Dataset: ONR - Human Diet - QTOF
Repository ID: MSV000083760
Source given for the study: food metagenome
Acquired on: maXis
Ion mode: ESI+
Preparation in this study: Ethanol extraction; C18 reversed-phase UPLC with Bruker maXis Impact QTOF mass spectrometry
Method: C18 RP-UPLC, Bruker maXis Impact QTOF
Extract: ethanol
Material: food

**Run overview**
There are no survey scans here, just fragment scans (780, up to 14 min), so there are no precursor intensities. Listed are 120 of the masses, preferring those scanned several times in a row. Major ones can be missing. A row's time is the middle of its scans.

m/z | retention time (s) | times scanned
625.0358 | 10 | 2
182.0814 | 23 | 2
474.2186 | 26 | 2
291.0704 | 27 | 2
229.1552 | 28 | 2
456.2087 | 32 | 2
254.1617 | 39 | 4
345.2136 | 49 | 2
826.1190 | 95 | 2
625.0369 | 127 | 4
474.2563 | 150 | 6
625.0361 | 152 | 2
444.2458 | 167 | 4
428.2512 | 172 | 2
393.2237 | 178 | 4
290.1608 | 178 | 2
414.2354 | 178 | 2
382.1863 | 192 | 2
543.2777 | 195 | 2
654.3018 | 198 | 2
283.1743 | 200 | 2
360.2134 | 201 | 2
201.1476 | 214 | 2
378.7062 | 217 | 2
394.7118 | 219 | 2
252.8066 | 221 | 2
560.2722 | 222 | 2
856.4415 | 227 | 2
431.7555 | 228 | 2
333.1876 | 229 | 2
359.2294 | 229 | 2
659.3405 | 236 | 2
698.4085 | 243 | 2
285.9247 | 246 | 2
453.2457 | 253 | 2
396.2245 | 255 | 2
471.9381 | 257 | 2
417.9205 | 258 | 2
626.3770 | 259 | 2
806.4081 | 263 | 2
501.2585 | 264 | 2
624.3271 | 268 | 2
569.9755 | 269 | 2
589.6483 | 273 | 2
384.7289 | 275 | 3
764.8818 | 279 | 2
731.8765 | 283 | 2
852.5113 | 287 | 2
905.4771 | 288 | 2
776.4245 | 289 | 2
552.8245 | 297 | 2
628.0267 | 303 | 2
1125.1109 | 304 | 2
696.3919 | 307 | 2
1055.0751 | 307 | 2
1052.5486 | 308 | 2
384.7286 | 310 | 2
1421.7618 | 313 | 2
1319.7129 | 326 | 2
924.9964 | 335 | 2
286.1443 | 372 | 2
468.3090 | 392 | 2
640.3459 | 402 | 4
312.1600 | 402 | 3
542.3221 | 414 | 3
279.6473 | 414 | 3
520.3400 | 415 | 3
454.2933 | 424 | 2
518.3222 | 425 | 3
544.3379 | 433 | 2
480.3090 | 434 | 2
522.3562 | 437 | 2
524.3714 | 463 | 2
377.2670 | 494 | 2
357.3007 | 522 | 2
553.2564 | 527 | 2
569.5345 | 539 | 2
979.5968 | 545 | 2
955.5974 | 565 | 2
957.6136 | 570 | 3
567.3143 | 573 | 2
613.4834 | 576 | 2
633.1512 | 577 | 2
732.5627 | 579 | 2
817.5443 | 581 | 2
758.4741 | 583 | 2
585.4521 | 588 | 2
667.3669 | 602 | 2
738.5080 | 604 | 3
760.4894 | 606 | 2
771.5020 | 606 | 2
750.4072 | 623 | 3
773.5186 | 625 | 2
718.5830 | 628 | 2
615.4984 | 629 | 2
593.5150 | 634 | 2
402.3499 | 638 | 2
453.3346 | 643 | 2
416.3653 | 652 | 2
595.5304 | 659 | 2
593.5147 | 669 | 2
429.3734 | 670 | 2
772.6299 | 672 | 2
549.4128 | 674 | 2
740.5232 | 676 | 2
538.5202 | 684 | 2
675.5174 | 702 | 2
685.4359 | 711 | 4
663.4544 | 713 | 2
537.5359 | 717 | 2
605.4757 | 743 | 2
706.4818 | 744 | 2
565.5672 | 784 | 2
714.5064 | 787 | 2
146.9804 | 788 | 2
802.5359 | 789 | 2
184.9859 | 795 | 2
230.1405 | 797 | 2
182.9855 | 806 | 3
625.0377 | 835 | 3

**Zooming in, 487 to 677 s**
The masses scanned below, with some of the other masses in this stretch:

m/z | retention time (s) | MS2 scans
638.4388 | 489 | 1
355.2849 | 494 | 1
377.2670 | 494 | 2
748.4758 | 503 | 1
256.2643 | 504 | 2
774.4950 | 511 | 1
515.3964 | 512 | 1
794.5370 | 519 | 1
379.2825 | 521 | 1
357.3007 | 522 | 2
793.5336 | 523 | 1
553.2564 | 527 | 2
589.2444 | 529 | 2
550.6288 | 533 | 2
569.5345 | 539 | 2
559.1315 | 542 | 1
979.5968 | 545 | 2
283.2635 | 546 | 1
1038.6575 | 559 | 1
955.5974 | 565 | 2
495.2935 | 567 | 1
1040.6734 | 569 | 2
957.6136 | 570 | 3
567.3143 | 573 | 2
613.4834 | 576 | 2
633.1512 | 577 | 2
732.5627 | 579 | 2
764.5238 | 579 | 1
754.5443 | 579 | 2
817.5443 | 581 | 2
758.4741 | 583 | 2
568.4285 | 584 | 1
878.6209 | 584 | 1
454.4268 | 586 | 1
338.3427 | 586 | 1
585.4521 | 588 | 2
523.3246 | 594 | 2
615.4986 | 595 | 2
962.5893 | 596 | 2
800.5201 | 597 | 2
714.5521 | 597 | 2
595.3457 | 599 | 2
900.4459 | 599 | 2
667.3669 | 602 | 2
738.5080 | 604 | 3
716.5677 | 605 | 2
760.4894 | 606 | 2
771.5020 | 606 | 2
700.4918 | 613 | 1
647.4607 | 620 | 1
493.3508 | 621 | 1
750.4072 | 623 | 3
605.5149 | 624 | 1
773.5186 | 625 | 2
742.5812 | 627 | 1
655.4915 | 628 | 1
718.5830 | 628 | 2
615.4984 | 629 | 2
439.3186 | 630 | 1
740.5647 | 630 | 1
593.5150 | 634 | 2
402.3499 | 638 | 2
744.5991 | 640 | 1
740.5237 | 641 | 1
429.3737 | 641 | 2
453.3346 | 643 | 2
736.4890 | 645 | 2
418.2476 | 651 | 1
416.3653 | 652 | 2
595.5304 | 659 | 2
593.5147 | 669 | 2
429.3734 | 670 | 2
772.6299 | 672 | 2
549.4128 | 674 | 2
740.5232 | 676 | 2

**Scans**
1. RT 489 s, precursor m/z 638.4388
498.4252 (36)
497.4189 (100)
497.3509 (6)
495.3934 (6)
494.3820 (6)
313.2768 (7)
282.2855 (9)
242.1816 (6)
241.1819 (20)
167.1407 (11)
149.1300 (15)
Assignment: The ion is C32H65NO9P+.

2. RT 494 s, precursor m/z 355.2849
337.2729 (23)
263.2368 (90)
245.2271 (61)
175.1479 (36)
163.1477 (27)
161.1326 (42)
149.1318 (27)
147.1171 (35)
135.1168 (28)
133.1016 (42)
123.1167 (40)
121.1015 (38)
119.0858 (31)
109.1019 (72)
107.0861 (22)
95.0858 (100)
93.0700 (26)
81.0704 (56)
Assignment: Ion C21H39O4+, likely [M+H]+ of C21H38O4; structure open.
Fragment ions: m/z 81.0704 C6H9+; m/z 93.0700 C7H9+; m/z 95.0858 C7H11+; m/z 107.0861 C8H11+; m/z 109.1019 C8H13+; m/z 119.0858 C9H11+; m/z 121.1015 C9H13+; m/z 123.1167 C9H15+; m/z 133.1016 C10H13+; m/z 135.1168 C10H15+; m/z 147.1171 C11H15+; m/z 149.1318 C11H17+; m/z 161.1326 C12H17+; m/z 163.1477 C12H19+; m/z 175.1479 C13H19+; m/z 245.2271 C18H29+; m/z 263.2368 C18H31O+ (C3H8O3 lost)

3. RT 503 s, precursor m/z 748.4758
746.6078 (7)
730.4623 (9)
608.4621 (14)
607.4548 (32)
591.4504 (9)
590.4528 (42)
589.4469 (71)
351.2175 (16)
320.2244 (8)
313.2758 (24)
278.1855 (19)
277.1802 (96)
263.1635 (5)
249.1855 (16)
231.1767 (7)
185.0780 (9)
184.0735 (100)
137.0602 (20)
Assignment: Ion formula probably C38H71NO11P+.
Fragment ions: m/z 137.0602 C8H9O2+; m/z 184.0735 C5H15NO4P+; m/z 249.1855 C16H25O2+; m/z 277.1802 C17H25O3+; m/z 313.2758 C22H35N+•; m/z 351.2175 C20H31O5+; m/z 589.4469 C36H61O6+

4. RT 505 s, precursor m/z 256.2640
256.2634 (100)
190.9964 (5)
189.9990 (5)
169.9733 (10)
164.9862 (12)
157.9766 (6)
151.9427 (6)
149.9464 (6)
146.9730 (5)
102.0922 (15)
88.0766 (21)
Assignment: Ion C16H34NO+, likely [M+H]+ of C16H33NO; structure open.

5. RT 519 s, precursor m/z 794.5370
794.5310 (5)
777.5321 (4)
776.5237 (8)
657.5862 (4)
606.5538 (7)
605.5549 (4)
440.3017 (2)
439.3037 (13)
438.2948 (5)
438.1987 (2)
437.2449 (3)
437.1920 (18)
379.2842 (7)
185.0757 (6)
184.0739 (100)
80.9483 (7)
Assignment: Probably PC 36:6;O, C44H76NO9P, as [M+H]+.
Fragment ions: m/z 184.0739 C5H15NO4P+; m/z 379.2842 C23H39O4+; m/z 776.5237 C44H75NO8P+ (H2O lost); m/z 794.5310 C44H77NO9P+ (precursor)

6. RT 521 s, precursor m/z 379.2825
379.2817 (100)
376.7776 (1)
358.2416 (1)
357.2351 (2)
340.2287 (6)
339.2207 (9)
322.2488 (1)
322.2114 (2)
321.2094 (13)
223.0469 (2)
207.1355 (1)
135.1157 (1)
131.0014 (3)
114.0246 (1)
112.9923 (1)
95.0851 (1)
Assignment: The ion is C21H40NaO4+. This ion alone may not settle the call.

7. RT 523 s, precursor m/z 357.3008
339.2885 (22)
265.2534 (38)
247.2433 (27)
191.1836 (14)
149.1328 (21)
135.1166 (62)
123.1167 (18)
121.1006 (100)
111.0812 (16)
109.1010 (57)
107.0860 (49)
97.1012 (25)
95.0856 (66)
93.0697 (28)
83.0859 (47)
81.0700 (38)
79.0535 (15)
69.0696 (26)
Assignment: MG 18:1, C21H40O4, [M+H]+ (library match).
Fragment ions: m/z 81.0700 C6H9+; m/z 83.0859 C6H11+; m/z 93.0697 C7H9+; m/z 95.0856 C7H11+; m/z 97.1012 C7H13+; m/z 107.0860 C8H11+; m/z 109.1010 C8H13+; m/z 111.0812 C7H11O+; m/z 121.1006 C9H13+; m/z 123.1167 C9H15+; m/z 135.1166 C10H15+; m/z 149.1328 C11H17+; m/z 247.2433 C18H31+; m/z 265.2534 C18H33O+ (C3H8O3 lost)

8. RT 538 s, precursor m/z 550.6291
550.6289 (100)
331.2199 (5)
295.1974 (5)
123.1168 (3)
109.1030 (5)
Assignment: Ion formula probably C38H80N+.

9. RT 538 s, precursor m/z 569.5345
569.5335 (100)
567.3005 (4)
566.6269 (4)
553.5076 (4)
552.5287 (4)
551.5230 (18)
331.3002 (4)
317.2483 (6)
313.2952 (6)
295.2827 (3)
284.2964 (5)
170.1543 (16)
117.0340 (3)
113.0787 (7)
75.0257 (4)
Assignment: Mass differences fit H2O to 551.5230. Low-mass fragments fit 170.1543 C10H20NO+.

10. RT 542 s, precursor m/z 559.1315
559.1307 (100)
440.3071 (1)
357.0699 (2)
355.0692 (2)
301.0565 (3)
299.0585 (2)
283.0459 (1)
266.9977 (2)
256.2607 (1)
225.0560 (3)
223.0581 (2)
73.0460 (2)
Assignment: Reads as siloxane background ion. This scan alone may not settle the call.

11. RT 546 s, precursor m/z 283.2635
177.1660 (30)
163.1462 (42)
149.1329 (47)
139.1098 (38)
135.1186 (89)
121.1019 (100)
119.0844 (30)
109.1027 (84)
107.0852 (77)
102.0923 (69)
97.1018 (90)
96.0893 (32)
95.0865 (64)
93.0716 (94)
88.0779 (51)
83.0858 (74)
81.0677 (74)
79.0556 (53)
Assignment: The ion is C18H35O2+. This scan alone may not settle the call. Much of the strong signal is not assigned to this ion.

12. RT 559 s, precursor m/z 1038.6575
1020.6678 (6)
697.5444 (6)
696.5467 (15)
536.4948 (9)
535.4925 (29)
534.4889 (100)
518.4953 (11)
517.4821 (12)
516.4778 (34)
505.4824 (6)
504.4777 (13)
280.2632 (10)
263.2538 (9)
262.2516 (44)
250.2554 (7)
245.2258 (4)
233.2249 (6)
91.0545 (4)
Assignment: Ion C52H96NO19+, likely [M+H]+ of C52H95NO19; structure open.

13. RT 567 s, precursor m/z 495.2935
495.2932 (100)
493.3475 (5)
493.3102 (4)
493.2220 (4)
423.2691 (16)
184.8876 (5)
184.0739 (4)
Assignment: Ion formula probably C25H44NaO8+. This scan alone may not settle the call.

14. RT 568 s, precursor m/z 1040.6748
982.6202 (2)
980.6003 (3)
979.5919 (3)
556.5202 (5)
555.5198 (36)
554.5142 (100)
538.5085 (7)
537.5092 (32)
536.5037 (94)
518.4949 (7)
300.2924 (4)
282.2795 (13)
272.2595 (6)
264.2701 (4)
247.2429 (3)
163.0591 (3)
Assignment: Ion formula probably C52H98NO19+. Much of the strong signal is not assigned to this ion.

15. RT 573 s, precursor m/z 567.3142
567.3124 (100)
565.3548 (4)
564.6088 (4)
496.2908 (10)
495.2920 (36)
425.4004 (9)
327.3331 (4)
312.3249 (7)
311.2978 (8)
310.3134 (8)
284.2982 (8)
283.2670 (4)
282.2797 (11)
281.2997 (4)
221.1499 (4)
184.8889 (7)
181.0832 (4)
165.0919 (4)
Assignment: Low-mass fragments fit 165.0919 C10H13O2+.

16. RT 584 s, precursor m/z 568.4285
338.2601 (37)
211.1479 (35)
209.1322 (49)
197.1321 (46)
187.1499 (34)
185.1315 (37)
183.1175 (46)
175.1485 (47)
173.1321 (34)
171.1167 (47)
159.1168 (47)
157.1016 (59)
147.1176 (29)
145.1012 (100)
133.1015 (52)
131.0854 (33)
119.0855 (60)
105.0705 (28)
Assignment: Low-mass fragments fit 171.1167 C13H15+, 159.1168 C12H15+, 157.1016 C12H13+, 147.1176 C11H15+, 145.1012 C11H13+, 133.1015 C10H13+, 131.0854 C10H11+, 119.0855 C9H11+, 105.0705 C8H9+.

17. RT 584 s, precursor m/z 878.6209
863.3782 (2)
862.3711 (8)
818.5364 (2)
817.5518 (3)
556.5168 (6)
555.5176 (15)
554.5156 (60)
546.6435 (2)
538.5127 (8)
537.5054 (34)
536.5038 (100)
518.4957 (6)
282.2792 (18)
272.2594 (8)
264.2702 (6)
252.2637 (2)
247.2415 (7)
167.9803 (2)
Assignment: Tentatively the lipid Hex2Cer 34:1;O3 (C46H87NO14, [M+H]+).
Fragment ions: m/z 247.2415 C18H31+; m/z 272.2594 C16H34NO2+; m/z 282.2792 C18H36NO+; m/z 518.4957 C34H64NO2+; m/z 536.5038 C34H66NO3+; m/z 554.5156 C34H68NO4+

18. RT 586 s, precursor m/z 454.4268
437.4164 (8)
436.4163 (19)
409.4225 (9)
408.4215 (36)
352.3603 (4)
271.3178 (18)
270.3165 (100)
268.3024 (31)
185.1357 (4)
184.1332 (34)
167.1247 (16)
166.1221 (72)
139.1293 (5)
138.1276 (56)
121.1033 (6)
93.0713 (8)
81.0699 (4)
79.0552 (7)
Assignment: Mass differences fit H2O to 436.4163, CH2O2 to 408.4215. Low-mass fragments fit 138.1276 C9H16N+.

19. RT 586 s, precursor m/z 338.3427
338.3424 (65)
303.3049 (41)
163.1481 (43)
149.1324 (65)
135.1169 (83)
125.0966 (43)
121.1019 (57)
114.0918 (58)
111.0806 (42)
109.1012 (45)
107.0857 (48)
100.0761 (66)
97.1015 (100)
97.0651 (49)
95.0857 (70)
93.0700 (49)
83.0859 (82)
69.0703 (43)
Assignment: Ion C22H44NO+, likely [M+H]+ of C22H43NO; structure open. Likely class: Fatty Acyls.
Fragment ions: m/z 69.0703 C5H9+; m/z 83.0859 C6H11+; m/z 93.0700 C7H9+; m/z 95.0857 C7H11+; m/z 97.0651 C6H9O+; m/z 97.1015 C7H13+; m/z 100.0761 C5H10NO+; m/z 107.0857 C8H11+; m/z 109.1012 C8H13+; m/z 111.0806 C7H11O+; m/z 114.0918 C6H12NO+; m/z 121.1019 C9H13+; m/z 125.0966 C8H13O+; m/z 135.1169 C10H15+; m/z 149.1324 C11H17+; m/z 163.1481 C12H19+; m/z 303.3049 C22H39+ (H2O + NH3 lost); m/z 338.3424 C22H44NO+ (precursor)

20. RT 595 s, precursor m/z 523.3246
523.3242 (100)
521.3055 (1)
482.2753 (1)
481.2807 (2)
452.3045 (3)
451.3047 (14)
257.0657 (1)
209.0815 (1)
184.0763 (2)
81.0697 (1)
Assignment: Ion C27H48NaO8+, likely [M+Na]+ of C27H48O8; structure open. This scan alone may not settle the call.
Fragment ions: m/z 81.0697 C6H9+; m/z 209.0815 C11H13O4+; m/z 257.0657 C11H13O7+; m/z 523.3242 C27H48NaO8+ (precursor)

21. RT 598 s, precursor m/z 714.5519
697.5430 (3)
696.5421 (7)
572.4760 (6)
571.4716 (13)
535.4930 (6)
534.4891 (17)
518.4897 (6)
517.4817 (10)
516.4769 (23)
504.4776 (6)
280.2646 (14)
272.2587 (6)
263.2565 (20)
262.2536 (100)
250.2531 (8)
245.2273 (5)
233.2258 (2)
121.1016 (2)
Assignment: Tentatively the lipid HexCer 34:2;O3 (C40H75NO9, [M+H]+).
Fragment ions: m/z 245.2273 C18H29+; m/z 250.2531 C17H32N+; m/z 262.2536 C18H32N+; m/z 272.2587 C16H34NO2+; m/z 280.2646 C18H34NO+; m/z 504.4776 C33H62NO2+; m/z 516.4769 C34H62NO2+; m/z 534.4891 C34H64NO3+; m/z 571.4716 C37H63O4+; m/z 696.5421 C40H74NO8+ (H2O lost)

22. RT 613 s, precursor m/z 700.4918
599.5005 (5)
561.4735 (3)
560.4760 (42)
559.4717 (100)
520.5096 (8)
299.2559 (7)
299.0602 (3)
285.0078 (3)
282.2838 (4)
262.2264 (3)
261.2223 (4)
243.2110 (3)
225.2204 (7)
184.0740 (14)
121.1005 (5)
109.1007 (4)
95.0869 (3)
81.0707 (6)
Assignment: The ion is C38H71NO8P+. Likely class: Glycerophospholipids. This scan alone may not settle the call.
Fragment ions: m/z 81.0707 C6H9+; m/z 109.1007 C8H13+; m/z 121.1005 C9H13+; m/z 184.0740 C5H15NO4P+; m/z 261.2223 C18H29O+; m/z 520.5096 C34H66NO2+; m/z 559.4717 C36H63O4+

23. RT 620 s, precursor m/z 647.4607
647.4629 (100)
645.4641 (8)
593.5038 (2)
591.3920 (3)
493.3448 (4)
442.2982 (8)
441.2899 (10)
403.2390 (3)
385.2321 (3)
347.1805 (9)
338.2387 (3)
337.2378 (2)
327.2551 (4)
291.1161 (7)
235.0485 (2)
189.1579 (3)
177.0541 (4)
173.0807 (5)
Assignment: Ion C42H64O3P+, likely [M+H]+ of C42H63O3P; structure open.

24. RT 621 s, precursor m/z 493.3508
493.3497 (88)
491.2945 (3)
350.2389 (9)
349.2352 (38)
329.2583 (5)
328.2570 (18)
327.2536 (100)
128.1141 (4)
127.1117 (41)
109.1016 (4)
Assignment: Ion formula probably C27H50NaO6+.
Fragment ions: m/z 109.1016 C8H13+; m/z 127.1117 C8H15O+; m/z 327.2536 C19H35O4+; m/z 349.2352 C19H34NaO4+; m/z 493.3497 C27H50NaO6+ (precursor)

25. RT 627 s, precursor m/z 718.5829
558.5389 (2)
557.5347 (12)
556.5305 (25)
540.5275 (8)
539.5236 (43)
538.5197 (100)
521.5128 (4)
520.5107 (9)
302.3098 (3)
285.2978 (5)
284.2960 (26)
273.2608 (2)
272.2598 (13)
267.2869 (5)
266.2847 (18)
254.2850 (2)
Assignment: Probably HexCer 34:0;O3, C40H79NO9, as [M+H]+.
Fragment ions: m/z 266.2847 C18H36N+; m/z 272.2598 C16H34NO2+; m/z 284.2960 C18H38NO+; m/z 520.5107 C34H66NO2+; m/z 538.5197 C34H68NO3+; m/z 556.5305 C34H70NO4+

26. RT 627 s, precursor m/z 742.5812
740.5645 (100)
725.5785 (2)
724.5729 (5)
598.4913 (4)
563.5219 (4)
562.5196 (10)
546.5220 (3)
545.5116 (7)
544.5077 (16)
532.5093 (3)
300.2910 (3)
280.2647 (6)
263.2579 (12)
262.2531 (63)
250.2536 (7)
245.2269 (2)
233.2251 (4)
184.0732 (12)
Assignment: The ion is C42H80NO9+.

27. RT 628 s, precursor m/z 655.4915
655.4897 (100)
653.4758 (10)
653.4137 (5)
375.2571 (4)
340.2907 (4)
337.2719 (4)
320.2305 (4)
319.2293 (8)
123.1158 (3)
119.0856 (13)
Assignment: Ion formula probably C39H68NaO6+. This scan alone may not settle the call.

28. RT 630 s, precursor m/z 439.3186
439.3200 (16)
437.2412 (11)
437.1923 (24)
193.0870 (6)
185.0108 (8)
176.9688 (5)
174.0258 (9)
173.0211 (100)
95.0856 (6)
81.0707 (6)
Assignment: Low-mass fragments fit 95.0856 C7H11+. Formula candidates: C22H48O6P+ 0.40.

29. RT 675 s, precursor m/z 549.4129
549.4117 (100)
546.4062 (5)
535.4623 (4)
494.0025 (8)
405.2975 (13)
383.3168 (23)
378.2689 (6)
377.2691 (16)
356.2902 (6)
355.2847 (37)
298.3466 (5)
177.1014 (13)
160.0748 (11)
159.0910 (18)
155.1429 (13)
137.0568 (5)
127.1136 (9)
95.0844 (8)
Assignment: The ion is C31H58NaO6+. This scan alone may not settle the call.

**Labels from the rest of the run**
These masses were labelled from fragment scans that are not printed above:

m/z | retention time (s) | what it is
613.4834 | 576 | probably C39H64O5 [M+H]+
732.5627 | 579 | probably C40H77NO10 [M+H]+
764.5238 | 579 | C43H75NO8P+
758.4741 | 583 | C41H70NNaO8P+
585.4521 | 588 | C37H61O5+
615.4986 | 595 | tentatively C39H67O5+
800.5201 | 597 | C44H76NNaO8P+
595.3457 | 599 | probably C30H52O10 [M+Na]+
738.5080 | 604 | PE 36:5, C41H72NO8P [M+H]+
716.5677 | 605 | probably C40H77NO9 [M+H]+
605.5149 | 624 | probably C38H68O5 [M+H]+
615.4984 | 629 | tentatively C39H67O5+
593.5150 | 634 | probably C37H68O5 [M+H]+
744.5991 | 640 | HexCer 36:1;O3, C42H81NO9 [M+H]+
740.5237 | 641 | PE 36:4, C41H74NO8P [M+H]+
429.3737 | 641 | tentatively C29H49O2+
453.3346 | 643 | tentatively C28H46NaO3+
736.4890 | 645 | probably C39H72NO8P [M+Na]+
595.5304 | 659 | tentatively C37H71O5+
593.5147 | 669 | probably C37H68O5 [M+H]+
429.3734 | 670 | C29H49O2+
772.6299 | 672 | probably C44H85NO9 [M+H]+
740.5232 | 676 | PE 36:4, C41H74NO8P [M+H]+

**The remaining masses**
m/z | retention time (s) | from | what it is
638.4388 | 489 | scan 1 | probably C32H65NO9P+
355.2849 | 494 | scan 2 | probably C21H38O4 [M+H]+
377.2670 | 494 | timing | probably [M+Na]+ of the molecule that gives 355.2849 (C21H38O4)
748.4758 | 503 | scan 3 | tentatively C38H71NO11P+
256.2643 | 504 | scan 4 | probably C16H33NO [M+H]+
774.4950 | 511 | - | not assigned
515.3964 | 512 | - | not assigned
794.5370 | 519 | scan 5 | likely PC 36:6;O, C44H76NO9P [M+H]+
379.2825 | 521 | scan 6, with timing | probably [M+Na]+ of the molecule that gives 357.3007 (putatively MG 18:1)
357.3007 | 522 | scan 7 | putatively MG 18:1, C21H40O4 [M+H]+
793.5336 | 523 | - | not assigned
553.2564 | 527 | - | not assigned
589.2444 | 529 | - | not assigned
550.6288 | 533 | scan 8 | tentatively C38H80N+
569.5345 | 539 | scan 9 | not assigned
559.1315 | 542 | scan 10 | probably a siloxane background ion
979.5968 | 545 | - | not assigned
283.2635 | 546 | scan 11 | probably C18H35O2+ (the spectrum may be mixed)
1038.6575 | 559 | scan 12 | probably C52H95NO19 [M+H]+
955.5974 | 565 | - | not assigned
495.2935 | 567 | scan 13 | tentatively C25H44NaO8+
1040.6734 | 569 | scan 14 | tentatively C52H98NO19+ (the spectrum may be mixed)
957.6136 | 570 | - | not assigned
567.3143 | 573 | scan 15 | not assigned
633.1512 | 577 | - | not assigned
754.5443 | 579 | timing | probably [M+Na]+ of the molecule that gives 732.5627 (C40H77NO10)
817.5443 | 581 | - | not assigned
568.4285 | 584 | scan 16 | not assigned
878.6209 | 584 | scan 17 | tentatively Hex2Cer 34:1;O3, C46H87NO14 [M+H]+
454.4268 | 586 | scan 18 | not assigned
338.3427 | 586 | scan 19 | probably C22H43NO [M+H]+
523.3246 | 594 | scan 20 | probably C27H48O8 [M+Na]+
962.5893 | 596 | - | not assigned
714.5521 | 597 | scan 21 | tentatively HexCer 34:2;O3, C40H75NO9 [M+H]+
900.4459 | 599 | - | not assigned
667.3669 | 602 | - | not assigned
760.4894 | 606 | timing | probably [M+Na]+ of the molecule that gives 738.5080 (PE 36:5)
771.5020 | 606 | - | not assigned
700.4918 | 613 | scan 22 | probably C38H71NO8P+
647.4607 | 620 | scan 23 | probably C42H63O3P [M+H]+
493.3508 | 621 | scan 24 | tentatively C27H50NaO6+
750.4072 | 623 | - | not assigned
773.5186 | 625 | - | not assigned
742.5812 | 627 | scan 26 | probably C42H80NO9+
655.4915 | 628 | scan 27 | tentatively C39H68NaO6+
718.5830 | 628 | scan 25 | likely HexCer 34:0;O3, C40H79NO9 [M+H]+
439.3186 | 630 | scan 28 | not assigned
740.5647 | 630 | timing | probably [M+Na]+ of the molecule that gives 718.5830 (likely HexCer 34:0;O3)
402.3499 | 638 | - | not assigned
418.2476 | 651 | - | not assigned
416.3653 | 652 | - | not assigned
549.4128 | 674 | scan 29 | probably C31H58NaO6+

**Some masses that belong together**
- At 494 s, 2 masses probably come from one molecule, C21H38O4: 355.2849 [M+H]+ and 377.2670 [M+Na]+.
- At 522 s, 2 masses probably come from one molecule, putatively MG 18:1 (C21H40O4): 357.3007 [M+H]+ and 379.2825 [M+Na]+.
- At 579 s, 2 masses probably come from one molecule, C40H77NO10: 732.5627 [M+H]+ and 754.5443 [M+Na]+.
- At 604 s, 2 masses probably come from one molecule, PE 36:5 (C41H72NO8P): 738.5080 [M+H]+ and 760.4894 [M+Na]+.
- At 628 s, 2 masses probably come from one molecule, likely HexCer 34:0;O3 (C40H79NO9): 718.5830 [M+H]+ and 740.5647 [M+Na]+.